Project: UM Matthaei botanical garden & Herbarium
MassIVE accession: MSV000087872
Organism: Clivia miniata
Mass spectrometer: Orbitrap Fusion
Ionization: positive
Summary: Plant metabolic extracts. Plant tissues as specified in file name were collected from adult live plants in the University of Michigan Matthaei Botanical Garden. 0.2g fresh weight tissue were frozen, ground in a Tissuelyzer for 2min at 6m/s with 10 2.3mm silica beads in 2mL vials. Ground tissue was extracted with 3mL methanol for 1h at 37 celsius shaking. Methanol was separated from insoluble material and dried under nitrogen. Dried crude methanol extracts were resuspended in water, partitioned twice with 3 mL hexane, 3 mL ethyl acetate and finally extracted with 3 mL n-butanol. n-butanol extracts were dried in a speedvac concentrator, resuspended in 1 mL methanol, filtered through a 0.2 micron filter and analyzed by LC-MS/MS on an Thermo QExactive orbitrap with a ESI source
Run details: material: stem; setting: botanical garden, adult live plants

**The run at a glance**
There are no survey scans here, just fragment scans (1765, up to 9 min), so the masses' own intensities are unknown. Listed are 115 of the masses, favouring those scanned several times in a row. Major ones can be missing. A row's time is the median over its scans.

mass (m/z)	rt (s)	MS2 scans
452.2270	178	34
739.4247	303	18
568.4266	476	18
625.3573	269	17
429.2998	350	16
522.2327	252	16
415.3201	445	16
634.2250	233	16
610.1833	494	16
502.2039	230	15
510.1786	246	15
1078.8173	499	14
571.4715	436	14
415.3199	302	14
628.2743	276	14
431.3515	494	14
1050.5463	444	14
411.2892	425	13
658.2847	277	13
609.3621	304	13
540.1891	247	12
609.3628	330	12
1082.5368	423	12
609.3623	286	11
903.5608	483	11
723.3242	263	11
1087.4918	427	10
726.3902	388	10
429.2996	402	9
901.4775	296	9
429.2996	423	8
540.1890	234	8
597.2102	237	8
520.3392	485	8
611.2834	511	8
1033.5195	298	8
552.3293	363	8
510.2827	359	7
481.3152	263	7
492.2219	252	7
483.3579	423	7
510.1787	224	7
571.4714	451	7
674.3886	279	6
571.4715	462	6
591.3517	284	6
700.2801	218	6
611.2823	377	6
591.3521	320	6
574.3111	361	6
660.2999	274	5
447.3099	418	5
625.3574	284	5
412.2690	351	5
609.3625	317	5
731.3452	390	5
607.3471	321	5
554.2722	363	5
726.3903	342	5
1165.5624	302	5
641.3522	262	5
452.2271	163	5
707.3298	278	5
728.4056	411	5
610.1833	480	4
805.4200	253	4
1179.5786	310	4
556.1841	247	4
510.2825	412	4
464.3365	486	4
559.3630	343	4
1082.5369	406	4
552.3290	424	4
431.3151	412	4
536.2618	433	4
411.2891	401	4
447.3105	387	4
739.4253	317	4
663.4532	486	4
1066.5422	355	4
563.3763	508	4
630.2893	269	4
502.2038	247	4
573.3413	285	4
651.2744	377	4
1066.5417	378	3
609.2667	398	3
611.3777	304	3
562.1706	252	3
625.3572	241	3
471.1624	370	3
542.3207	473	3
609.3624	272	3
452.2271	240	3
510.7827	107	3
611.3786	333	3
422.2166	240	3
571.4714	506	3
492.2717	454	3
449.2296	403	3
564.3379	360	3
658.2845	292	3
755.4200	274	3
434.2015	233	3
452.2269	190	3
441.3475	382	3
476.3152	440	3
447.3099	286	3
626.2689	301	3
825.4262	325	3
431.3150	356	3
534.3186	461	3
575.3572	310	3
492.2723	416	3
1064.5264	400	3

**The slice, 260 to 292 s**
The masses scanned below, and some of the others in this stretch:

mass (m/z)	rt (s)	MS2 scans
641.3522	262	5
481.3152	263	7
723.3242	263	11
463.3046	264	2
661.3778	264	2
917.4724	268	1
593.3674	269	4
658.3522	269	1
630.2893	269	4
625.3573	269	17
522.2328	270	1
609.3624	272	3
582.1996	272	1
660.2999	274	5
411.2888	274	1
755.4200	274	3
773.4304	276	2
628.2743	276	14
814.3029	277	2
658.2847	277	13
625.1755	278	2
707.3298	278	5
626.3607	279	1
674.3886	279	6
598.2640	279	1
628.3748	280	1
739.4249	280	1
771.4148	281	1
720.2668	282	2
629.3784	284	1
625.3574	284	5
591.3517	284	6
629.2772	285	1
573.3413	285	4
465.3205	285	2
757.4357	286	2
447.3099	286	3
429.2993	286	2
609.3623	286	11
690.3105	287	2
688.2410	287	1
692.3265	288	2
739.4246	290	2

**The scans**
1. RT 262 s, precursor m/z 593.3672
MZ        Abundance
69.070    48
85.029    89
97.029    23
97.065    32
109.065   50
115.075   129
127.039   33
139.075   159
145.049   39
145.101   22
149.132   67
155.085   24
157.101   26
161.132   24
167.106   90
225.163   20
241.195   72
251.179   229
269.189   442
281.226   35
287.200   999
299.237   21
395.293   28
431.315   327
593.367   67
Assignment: Likely formula C33H52O9 ([M+H]+, ion C33H53O9+). Class: Steroids and steroid derivatives.
Annotated peaks:
m/z 69.070 C5H9+
m/z 85.029 C4H5O2+
m/z 109.065 C7H9O+
m/z 115.075 C6H11O2+
m/z 139.075 C8H11O2+
m/z 149.132 C11H17+
m/z 167.106 C10H15O2+
m/z 241.195 C18H25+
m/z 251.179 C19H23+
m/z 269.189 C19H25O+
m/z 287.200 C19H27O2+
m/z 431.315 C27H43O4+
m/z 593.367 precursor

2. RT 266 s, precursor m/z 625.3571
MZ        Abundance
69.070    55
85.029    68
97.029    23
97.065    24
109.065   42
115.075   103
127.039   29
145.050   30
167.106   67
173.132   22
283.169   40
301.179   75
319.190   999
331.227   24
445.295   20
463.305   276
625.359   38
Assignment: Likely formula C33H52O11 ([M+H]+, ion C33H53O11+).
Annotated peaks:
m/z 69.070 C5H9+
m/z 85.029 C4H5O2+
m/z 109.065 C7H9O+
m/z 115.075 C6H11O2+
m/z 167.106 C10H15O2+
m/z 301.179 C19H25O3+
m/z 319.190 C19H27O4+
m/z 463.305 C27H43O6+
m/z 625.359 precursor

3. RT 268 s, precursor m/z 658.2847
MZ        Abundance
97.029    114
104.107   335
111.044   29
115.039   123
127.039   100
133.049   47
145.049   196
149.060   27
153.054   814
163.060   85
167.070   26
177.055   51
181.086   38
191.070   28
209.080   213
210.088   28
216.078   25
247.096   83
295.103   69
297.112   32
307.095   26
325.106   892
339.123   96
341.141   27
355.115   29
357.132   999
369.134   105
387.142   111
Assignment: Best ion formula, uncertain: C34H44NO12+.
Annotated peaks:
m/z 97.029 C5H5O2+
m/z 115.039 C5H7O3+
m/z 127.039 C6H7O3+
m/z 133.049 C5H9O4+
m/z 145.049 C6H9O4+
m/z 153.054 C8H9O3+
m/z 163.060 C6H11O5+
m/z 177.055 C10H9O3+
m/z 209.080 C11H13O4+
m/z 247.096 C14H15O4+
m/z 295.103 C11H19O9+
m/z 325.106 C19H17O5+
m/z 339.123 C20H19O5+
m/z 357.132 C20H21O6+
m/z 369.134 C21H21O6+

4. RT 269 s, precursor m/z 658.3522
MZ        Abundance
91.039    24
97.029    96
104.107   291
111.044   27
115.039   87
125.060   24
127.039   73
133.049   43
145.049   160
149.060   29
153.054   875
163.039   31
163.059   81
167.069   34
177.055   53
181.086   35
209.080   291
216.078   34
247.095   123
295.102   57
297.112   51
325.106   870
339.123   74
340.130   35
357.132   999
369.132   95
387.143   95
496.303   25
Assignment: Small ions: 127.039 C6H7O3+, 115.039 C5H7O3+, 104.107 C5H14NO+, 97.029 C5H5O2+. Commonly read as 104.107 (choline), though other structures fit. No formula scored well. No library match.

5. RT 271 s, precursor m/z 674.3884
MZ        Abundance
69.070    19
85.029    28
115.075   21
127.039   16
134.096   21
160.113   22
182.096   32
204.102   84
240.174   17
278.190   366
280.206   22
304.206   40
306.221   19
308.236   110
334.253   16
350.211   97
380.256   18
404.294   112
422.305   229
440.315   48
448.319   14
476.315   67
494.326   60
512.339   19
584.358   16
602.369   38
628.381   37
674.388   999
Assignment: Mass differences fit C6H12O6 to 494.326. Small ions: 160.113 C11H14N+, 134.096 C9H12N+, 85.029 C4H5O2+, 69.070 C5H9+. Formula candidates: C37H56NO10+ 0.45. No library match.

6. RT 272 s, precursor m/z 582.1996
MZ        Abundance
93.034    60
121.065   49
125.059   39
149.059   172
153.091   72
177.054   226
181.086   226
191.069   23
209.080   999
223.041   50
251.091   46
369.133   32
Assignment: Small ions: 93.034 C6H5O+. Formula candidates: C30H32NO11+ 0.12. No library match.

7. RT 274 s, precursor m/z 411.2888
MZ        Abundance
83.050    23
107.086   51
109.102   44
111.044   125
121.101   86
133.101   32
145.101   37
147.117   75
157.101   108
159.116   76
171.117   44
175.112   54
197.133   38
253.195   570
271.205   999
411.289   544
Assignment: Likely formula C27H38O3 ([M+H]+, ion C27H39O3+).
Structure candidates for C27H38O3 [M+H]+, most likely first:
C=C1C=CC2(OC1)OC1CC3C4CC=C5CC(O)CCC5(C)C4CCC3(C)C1C2C (in silico) 0.19
something else 0.81
Annotated peaks:
m/z 107.086 C8H11+
m/z 109.102 C8H13+
m/z 111.044 C6H7O2+
m/z 121.101 C9H13+
m/z 147.117 C11H15+
m/z 157.101 C12H13+
m/z 159.116 C12H15+
m/z 171.117 C13H15+
m/z 175.112 C12H15O+
m/z 253.195 C19H25+
m/z 271.205 C19H27O+
m/z 411.289 precursor

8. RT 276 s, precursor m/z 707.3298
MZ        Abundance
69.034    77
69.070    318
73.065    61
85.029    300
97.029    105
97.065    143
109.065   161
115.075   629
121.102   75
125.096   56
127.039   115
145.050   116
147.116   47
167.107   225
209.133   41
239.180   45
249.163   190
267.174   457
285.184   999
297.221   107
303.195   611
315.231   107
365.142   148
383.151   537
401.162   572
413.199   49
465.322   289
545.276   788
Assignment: Mass differences fit C6H10O5 to 545.276. Small ions: 125.096 C8H13O+, 121.102 C9H13+, 115.075 C6H11O2+, 109.065 C7H9O+, 97.065 C6H9O+, 97.029 C5H5O2+, 85.029 C4H5O2+, 73.065 C4H9O+, 69.070 C5H9+, 69.034 C4H5O+. Formula candidates: C33H55O14S+ 0.22; C36H51O14+ 0.11. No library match.

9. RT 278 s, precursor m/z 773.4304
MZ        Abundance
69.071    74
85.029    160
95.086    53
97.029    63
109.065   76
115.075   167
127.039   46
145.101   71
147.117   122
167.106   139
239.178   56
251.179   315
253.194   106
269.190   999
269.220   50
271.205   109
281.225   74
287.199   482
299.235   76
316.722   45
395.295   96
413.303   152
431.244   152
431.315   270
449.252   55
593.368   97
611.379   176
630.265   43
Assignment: Likely formula C39H64O15 ([M+H]+, ion C39H65O15+).
Annotated peaks:
m/z 69.071 C5H9+
m/z 85.029 C4H5O2+
m/z 95.086 C7H11+
m/z 97.029 C5H5O2+
m/z 109.065 C7H9O+
m/z 115.075 C6H11O2+
m/z 127.039 C6H7O3+
m/z 145.101 C11H13+
m/z 147.117 C11H15+
m/z 167.106 C10H15O2+
m/z 239.178 C18H23+
m/z 251.179 C19H23+
m/z 253.194 C19H25+
m/z 269.190 C19H25O+
m/z 271.205 C19H27O+
m/z 287.199 C19H27O2+
m/z 395.295 C27H39O2+
m/z 431.244 C25H35O6+
m/z 431.315 C27H43O4+
m/z 449.252 C25H37O7+
m/z 593.368 C33H53O9+
m/z 611.379 C33H55O10+

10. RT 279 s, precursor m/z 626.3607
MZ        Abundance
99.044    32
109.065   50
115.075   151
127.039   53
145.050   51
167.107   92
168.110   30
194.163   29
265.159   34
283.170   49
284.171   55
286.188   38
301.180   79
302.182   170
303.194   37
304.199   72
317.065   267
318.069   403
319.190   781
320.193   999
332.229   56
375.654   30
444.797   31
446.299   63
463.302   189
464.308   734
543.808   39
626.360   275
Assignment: Ion formula C33H53O11+; adduct and structure open. What was isolated is the M+1 isotope of that ion.

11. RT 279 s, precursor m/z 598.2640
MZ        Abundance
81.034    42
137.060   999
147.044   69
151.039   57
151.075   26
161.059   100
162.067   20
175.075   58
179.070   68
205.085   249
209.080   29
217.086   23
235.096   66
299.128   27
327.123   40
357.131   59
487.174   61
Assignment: Likely formula C32H36O10 ([M+NH4]+, ion C32H40NO10+).
Annotated peaks:
m/z 81.034 C5H5O+
m/z 137.060 C8H9O2+
m/z 147.044 C9H7O2+
m/z 151.039 C8H7O3+
m/z 161.059 C10H9O2+
m/z 175.075 C11H11O2+
m/z 179.070 C10H11O3+
m/z 205.085 C12H13O3+
m/z 235.096 C13H15O4+
m/z 487.174 C29H27O7+

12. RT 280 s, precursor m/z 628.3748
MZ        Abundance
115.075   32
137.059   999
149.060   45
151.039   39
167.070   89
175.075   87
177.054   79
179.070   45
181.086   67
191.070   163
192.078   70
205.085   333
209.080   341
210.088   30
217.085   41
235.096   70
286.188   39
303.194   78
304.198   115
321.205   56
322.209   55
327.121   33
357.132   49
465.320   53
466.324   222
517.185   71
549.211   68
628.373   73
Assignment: Likely formula C33H54O11 ([M+H]+, ion C33H55O11+). What was isolated is the M+1 isotope of that ion.

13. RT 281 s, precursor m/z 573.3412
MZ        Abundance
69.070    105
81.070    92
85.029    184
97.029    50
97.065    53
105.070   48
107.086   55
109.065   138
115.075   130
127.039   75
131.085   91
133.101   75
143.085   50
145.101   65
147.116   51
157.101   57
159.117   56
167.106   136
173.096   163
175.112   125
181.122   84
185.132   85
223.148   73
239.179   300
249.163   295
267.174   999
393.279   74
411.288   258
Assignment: Ion formula C33H49O8+; adduct and structure open.
Annotated peaks:
m/z 69.070 C5H9+
m/z 81.070 C6H9+
m/z 85.029 C4H5O2+
m/z 97.029 C5H5O2+
m/z 97.065 C6H9O+
m/z 105.070 C8H9+
m/z 107.086 C8H11+
m/z 109.065 C7H9O+
m/z 115.075 C6H11O2+
m/z 127.039 C6H7O3+
m/z 131.085 C10H11+
m/z 133.101 C10H13+
m/z 143.085 C11H11+
m/z 145.101 C11H13+
m/z 147.116 C11H15+
m/z 157.101 C12H13+
m/z 159.117 C12H15+
m/z 167.106 C10H15O2+
m/z 173.096 C12H13O+
m/z 175.112 C12H15O+
m/z 181.122 C11H17O2+
m/z 185.132 C14H17+
m/z 223.148 C17H19+
m/z 239.179 C18H23+
m/z 249.163 C19H21+
m/z 267.174 C19H23O+
m/z 393.279 C27H37O2+
m/z 411.288 C27H39O3+

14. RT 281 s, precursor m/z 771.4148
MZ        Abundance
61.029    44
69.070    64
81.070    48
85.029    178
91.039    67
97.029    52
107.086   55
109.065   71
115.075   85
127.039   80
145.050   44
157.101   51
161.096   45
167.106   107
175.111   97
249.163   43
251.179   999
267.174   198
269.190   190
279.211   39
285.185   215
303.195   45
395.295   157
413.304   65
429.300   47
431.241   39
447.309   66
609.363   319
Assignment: Best ion formula, uncertain: C39H63O15+.
Structure candidates, most likely first:
C=C(CCC1(O)OC2CC3C4CC(O)C5CC(OC6OC(CO)C(O)C(O)C6O)CC(O)C5(C)C4CCC3(C)C2C1C)COC1OC(CO)C(O)C(O)C1O as [M+H-H2O]+ 0.07
CC1C2C(CC3C4CC=C5CC(OC6OC(CO)C(O)C(O)C6O)CC(O)C5(C)C4CCC32C)OC12CCC(C)(COC1OC(CO)C(O)C(O)C1O)O2 as [M+H]+ 0.05
CC1CCC2(OC1)OC1CC3C4CCC5CC(OC6OC(CO)C(OC7OC(CO)C(O)C(O)C7O)C(O)C6O)CCC5(C)C4C(=O)C(O)C3(C)C1C2C as [M+H]+ 0.04
something else 0.84
Annotated peaks:
m/z 61.029 C2H5O2+
m/z 69.070 C5H9+
m/z 81.070 C6H9+
m/z 85.029 C4H5O2+
m/z 91.039 C3H7O3+
m/z 97.029 C5H5O2+
m/z 107.086 C8H11+
m/z 109.065 C7H9O+
m/z 115.075 C6H11O2+
m/z 127.039 C6H7O3+
m/z 145.050 C6H9O4+
m/z 157.101 C12H13+
m/z 161.096 C11H13O+
m/z 167.106 C10H15O2+
m/z 175.111 C12H15O+
m/z 249.163 C19H21+
m/z 251.179 C19H23+
m/z 267.174 C19H23O+
m/z 269.190 C19H25O+
m/z 285.185 C19H25O2+
m/z 303.195 C19H27O3+
m/z 395.295 C27H39O2+
m/z 413.304 C27H41O3+
m/z 429.300 C27H41O4+
m/z 447.309 C27H43O5+
m/z 609.363 C33H53O10+

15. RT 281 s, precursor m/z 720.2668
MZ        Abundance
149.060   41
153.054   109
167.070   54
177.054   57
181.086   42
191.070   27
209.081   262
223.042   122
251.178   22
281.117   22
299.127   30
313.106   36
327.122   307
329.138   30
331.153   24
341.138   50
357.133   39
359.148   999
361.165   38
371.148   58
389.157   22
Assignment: Best ion formula, uncertain: C31H46NO18+. A better scan would help confirm this.
Structure candidates for C31H42O18 [M+NH4]+, most likely first:
CC=C1C(OC2OC(CO)C(O)C(O)C2O)OC=C(C(=O)OC)C1CC(=O)OCCc1ccc(O)c(OC2OC(CO)C(O)C(O)C2O)c1 0.14
CC=C1C(OC2OC(CO)C(O)C(O)C2O)OC=C(C(=O)OC)C1CC(=O)OCCc1ccc(OC2OC(CO)C(O)C(O)C2O)c(O)c1 0.07
something else 0.79
Annotated peaks:
m/z 149.060 C9H9O2+
m/z 153.054 C8H9O3+
m/z 167.070 C9H11O3+
m/z 177.054 C10H9O3+
m/z 181.086 C10H13O3+
m/z 209.081 C11H13O4+
m/z 327.122 C19H19O5+
m/z 341.138 C20H21O5+
m/z 359.148 C20H23O6+
m/z 371.148 C21H23O6+

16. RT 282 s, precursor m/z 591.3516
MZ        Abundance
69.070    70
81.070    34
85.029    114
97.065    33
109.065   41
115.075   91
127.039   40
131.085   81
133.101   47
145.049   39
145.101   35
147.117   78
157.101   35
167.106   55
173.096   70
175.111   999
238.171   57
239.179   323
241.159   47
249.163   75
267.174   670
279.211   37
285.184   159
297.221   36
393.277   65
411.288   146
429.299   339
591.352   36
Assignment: Ion formula C33H51O9+; adduct and structure open.
Annotated peaks:
m/z 69.070 C5H9+
m/z 85.029 C4H5O2+
m/z 109.065 C7H9O+
m/z 115.075 C6H11O2+
m/z 131.085 C10H11+
m/z 133.101 C10H13+
m/z 147.117 C11H15+
m/z 167.106 C10H15O2+
m/z 173.096 C12H13O+
m/z 175.111 C12H15O+
m/z 239.179 C18H23+
m/z 241.159 C17H21O+
m/z 249.163 C19H21+
m/z 267.174 C19H23O+
m/z 285.184 C19H25O2+
m/z 411.288 C27H39O3+
m/z 429.299 C27H41O4+
m/z 591.352 precursor

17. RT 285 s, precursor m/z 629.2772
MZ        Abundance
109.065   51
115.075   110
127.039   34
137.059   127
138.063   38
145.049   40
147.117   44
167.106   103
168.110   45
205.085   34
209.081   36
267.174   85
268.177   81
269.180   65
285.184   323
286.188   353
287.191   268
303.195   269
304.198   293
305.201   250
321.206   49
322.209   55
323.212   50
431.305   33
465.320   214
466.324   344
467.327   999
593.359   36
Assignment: Best ion formula, uncertain: C30H45O14+. A better scan would help confirm this. Some main peaks are unassigned, so the spectrum may be mixed.

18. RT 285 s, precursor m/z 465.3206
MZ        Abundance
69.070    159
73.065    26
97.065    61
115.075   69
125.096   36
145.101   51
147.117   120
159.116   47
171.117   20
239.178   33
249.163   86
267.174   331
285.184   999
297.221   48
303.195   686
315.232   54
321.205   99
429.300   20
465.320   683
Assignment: Ion formula C27H45O6+; adduct and structure open. Possibly formed in the source.

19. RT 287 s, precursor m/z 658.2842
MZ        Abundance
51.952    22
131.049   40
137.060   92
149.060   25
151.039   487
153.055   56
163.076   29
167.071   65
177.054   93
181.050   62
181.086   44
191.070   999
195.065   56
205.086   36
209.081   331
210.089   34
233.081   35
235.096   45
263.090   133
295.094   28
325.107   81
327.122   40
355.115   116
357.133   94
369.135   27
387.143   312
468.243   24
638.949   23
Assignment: Likely formula C34H40O12 ([M+NH4]+, ion C34H44NO12+).
Annotated peaks:
m/z 131.049 C9H7O+
m/z 137.060 C8H9O2+
m/z 151.039 C8H7O3+
m/z 153.055 C8H9O3+
m/z 167.071 C9H11O3+
m/z 177.054 C10H9O3+
m/z 181.050 C9H9O4+
m/z 181.086 C10H13O3+
m/z 191.070 C11H11O3+
m/z 195.065 C10H11O4+
m/z 209.081 C11H13O4+
m/z 235.096 C13H15O4+
m/z 325.107 C19H17O5+
m/z 357.133 C20H21O6+
m/z 387.143 C21H23O7+

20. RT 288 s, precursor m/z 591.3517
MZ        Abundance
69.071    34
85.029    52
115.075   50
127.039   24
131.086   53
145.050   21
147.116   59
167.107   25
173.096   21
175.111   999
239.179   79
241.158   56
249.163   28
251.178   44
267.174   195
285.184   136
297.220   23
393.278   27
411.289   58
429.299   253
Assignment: Ion formula C33H51O9+; adduct and structure open. Class: Steroids and steroid derivatives.
Annotated peaks:
m/z 85.029 C4H5O2+
m/z 115.075 C6H11O2+
m/z 131.086 C10H11+
m/z 147.116 C11H15+
m/z 175.111 C12H15O+
m/z 239.179 C18H23+
m/z 241.158 C17H21O+
m/z 251.178 C19H23+
m/z 267.174 C19H23O+
m/z 285.184 C19H25O2+
m/z 411.289 C27H39O3+
m/z 429.299 C27H41O4+

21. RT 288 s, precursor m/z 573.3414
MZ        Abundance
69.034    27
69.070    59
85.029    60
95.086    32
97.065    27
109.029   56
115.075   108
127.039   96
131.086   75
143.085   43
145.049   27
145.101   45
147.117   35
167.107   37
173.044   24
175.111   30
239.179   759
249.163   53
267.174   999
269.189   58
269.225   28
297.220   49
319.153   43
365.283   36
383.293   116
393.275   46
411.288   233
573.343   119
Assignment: Ion formula C33H49O8+; adduct and structure open.
Annotated peaks:
m/z 69.070 C5H9+
m/z 85.029 C4H5O2+
m/z 109.029 C6H5O2+
m/z 115.075 C6H11O2+
m/z 127.039 C6H7O3+
m/z 131.086 C10H11+
m/z 143.085 C11H11+
m/z 145.101 C11H13+
m/z 239.179 C18H23+
m/z 249.163 C19H21+
m/z 267.174 C19H23O+
m/z 269.189 C19H25O+
m/z 319.153 C18H23O5+
m/z 383.293 C26H39O2+
m/z 411.288 C27H39O3+
m/z 573.343 precursor

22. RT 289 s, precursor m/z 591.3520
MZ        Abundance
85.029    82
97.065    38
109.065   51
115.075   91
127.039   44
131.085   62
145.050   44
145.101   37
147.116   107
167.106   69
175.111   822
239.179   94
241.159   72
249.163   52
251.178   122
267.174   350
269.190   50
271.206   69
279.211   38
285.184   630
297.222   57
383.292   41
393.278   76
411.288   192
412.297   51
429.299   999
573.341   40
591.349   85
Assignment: Ion formula C33H51O9+; adduct and structure open.
Annotated peaks:
m/z 85.029 C4H5O2+
m/z 109.065 C7H9O+
m/z 115.075 C6H11O2+
m/z 127.039 C6H7O3+
m/z 131.085 C10H11+
m/z 145.050 C6H9O4+
m/z 147.116 C11H15+
m/z 167.106 C10H15O2+
m/z 175.111 C12H15O+
m/z 239.179 C18H23+
m/z 241.159 C17H21O+
m/z 249.163 C19H21+
m/z 267.174 C19H23O+
m/z 269.190 C19H25O+
m/z 271.206 C19H27O+
m/z 285.184 C19H25O2+
m/z 297.222 C21H29O+
m/z 393.278 C27H37O2+
m/z 411.288 C27H39O3+
m/z 429.299 C27H41O4+
m/z 591.349 precursor

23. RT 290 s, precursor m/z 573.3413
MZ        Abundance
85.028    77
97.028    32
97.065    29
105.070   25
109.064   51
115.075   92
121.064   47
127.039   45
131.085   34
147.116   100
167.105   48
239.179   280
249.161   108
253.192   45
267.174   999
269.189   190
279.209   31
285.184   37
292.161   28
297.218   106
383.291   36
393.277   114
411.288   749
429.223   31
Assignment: Ion formula C33H49O8+; adduct and structure open.
Annotated peaks:
m/z 85.028 C4H5O2+
m/z 109.064 C7H9O+
m/z 115.075 C6H11O2+
m/z 121.064 C8H9O+
m/z 127.039 C6H7O3+
m/z 239.179 C18H23+
m/z 267.174 C19H23O+
m/z 269.189 C19H25O+
m/z 393.277 C27H37O2+
m/z 411.288 C27H39O3+

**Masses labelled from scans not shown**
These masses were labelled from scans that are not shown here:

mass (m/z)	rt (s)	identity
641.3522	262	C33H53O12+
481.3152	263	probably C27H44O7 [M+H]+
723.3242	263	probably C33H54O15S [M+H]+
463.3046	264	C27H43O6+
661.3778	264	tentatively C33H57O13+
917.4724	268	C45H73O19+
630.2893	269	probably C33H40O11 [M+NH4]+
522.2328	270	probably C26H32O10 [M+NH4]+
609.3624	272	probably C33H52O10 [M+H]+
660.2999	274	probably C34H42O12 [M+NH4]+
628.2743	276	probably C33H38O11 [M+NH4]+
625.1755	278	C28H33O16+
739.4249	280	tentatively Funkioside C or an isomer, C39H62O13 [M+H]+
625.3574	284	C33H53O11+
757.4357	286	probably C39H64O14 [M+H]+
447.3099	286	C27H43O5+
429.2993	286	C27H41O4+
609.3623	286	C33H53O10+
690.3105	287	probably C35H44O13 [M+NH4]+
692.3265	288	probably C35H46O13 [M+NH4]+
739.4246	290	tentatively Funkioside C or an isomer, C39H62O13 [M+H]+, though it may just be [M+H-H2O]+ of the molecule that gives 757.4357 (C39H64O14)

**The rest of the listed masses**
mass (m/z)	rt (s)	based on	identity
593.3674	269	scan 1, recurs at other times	probably C33H52O9 [M+H]+ (perhaps background, or a peak's tail)
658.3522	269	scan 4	unknown
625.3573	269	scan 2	probably C33H52O11 [M+H]+
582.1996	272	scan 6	unknown
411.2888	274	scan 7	probably C27H38O3 [M+H]+
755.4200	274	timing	probably [M+H-H2O]+ of the molecule that gives 773.4304 (C39H64O15)
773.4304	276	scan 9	probably C39H64O15 [M+H]+
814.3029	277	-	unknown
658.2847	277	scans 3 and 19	probably C34H40O12 [M+NH4]+
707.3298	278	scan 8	unknown
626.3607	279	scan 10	perhaps an isotope peak of C33H53O11+
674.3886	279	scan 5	unknown
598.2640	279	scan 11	probably C32H36O10 [M+NH4]+
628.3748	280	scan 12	perhaps an isotope peak of C33H55O11+
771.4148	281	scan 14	tentatively C39H63O15+
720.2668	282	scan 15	tentatively C31H46NO18+
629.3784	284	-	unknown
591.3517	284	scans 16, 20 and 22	C33H51O9+
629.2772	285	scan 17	tentatively C30H45O14+ (the spectrum may be mixed)
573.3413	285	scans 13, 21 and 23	C33H49O8+
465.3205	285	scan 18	probably C27H45O6+
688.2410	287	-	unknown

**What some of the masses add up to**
- At 276 s, 2 masses probably come from one molecule, C39H64O15: 773.4304 [M+H]+ and 755.4200 [M+H-H2O]+.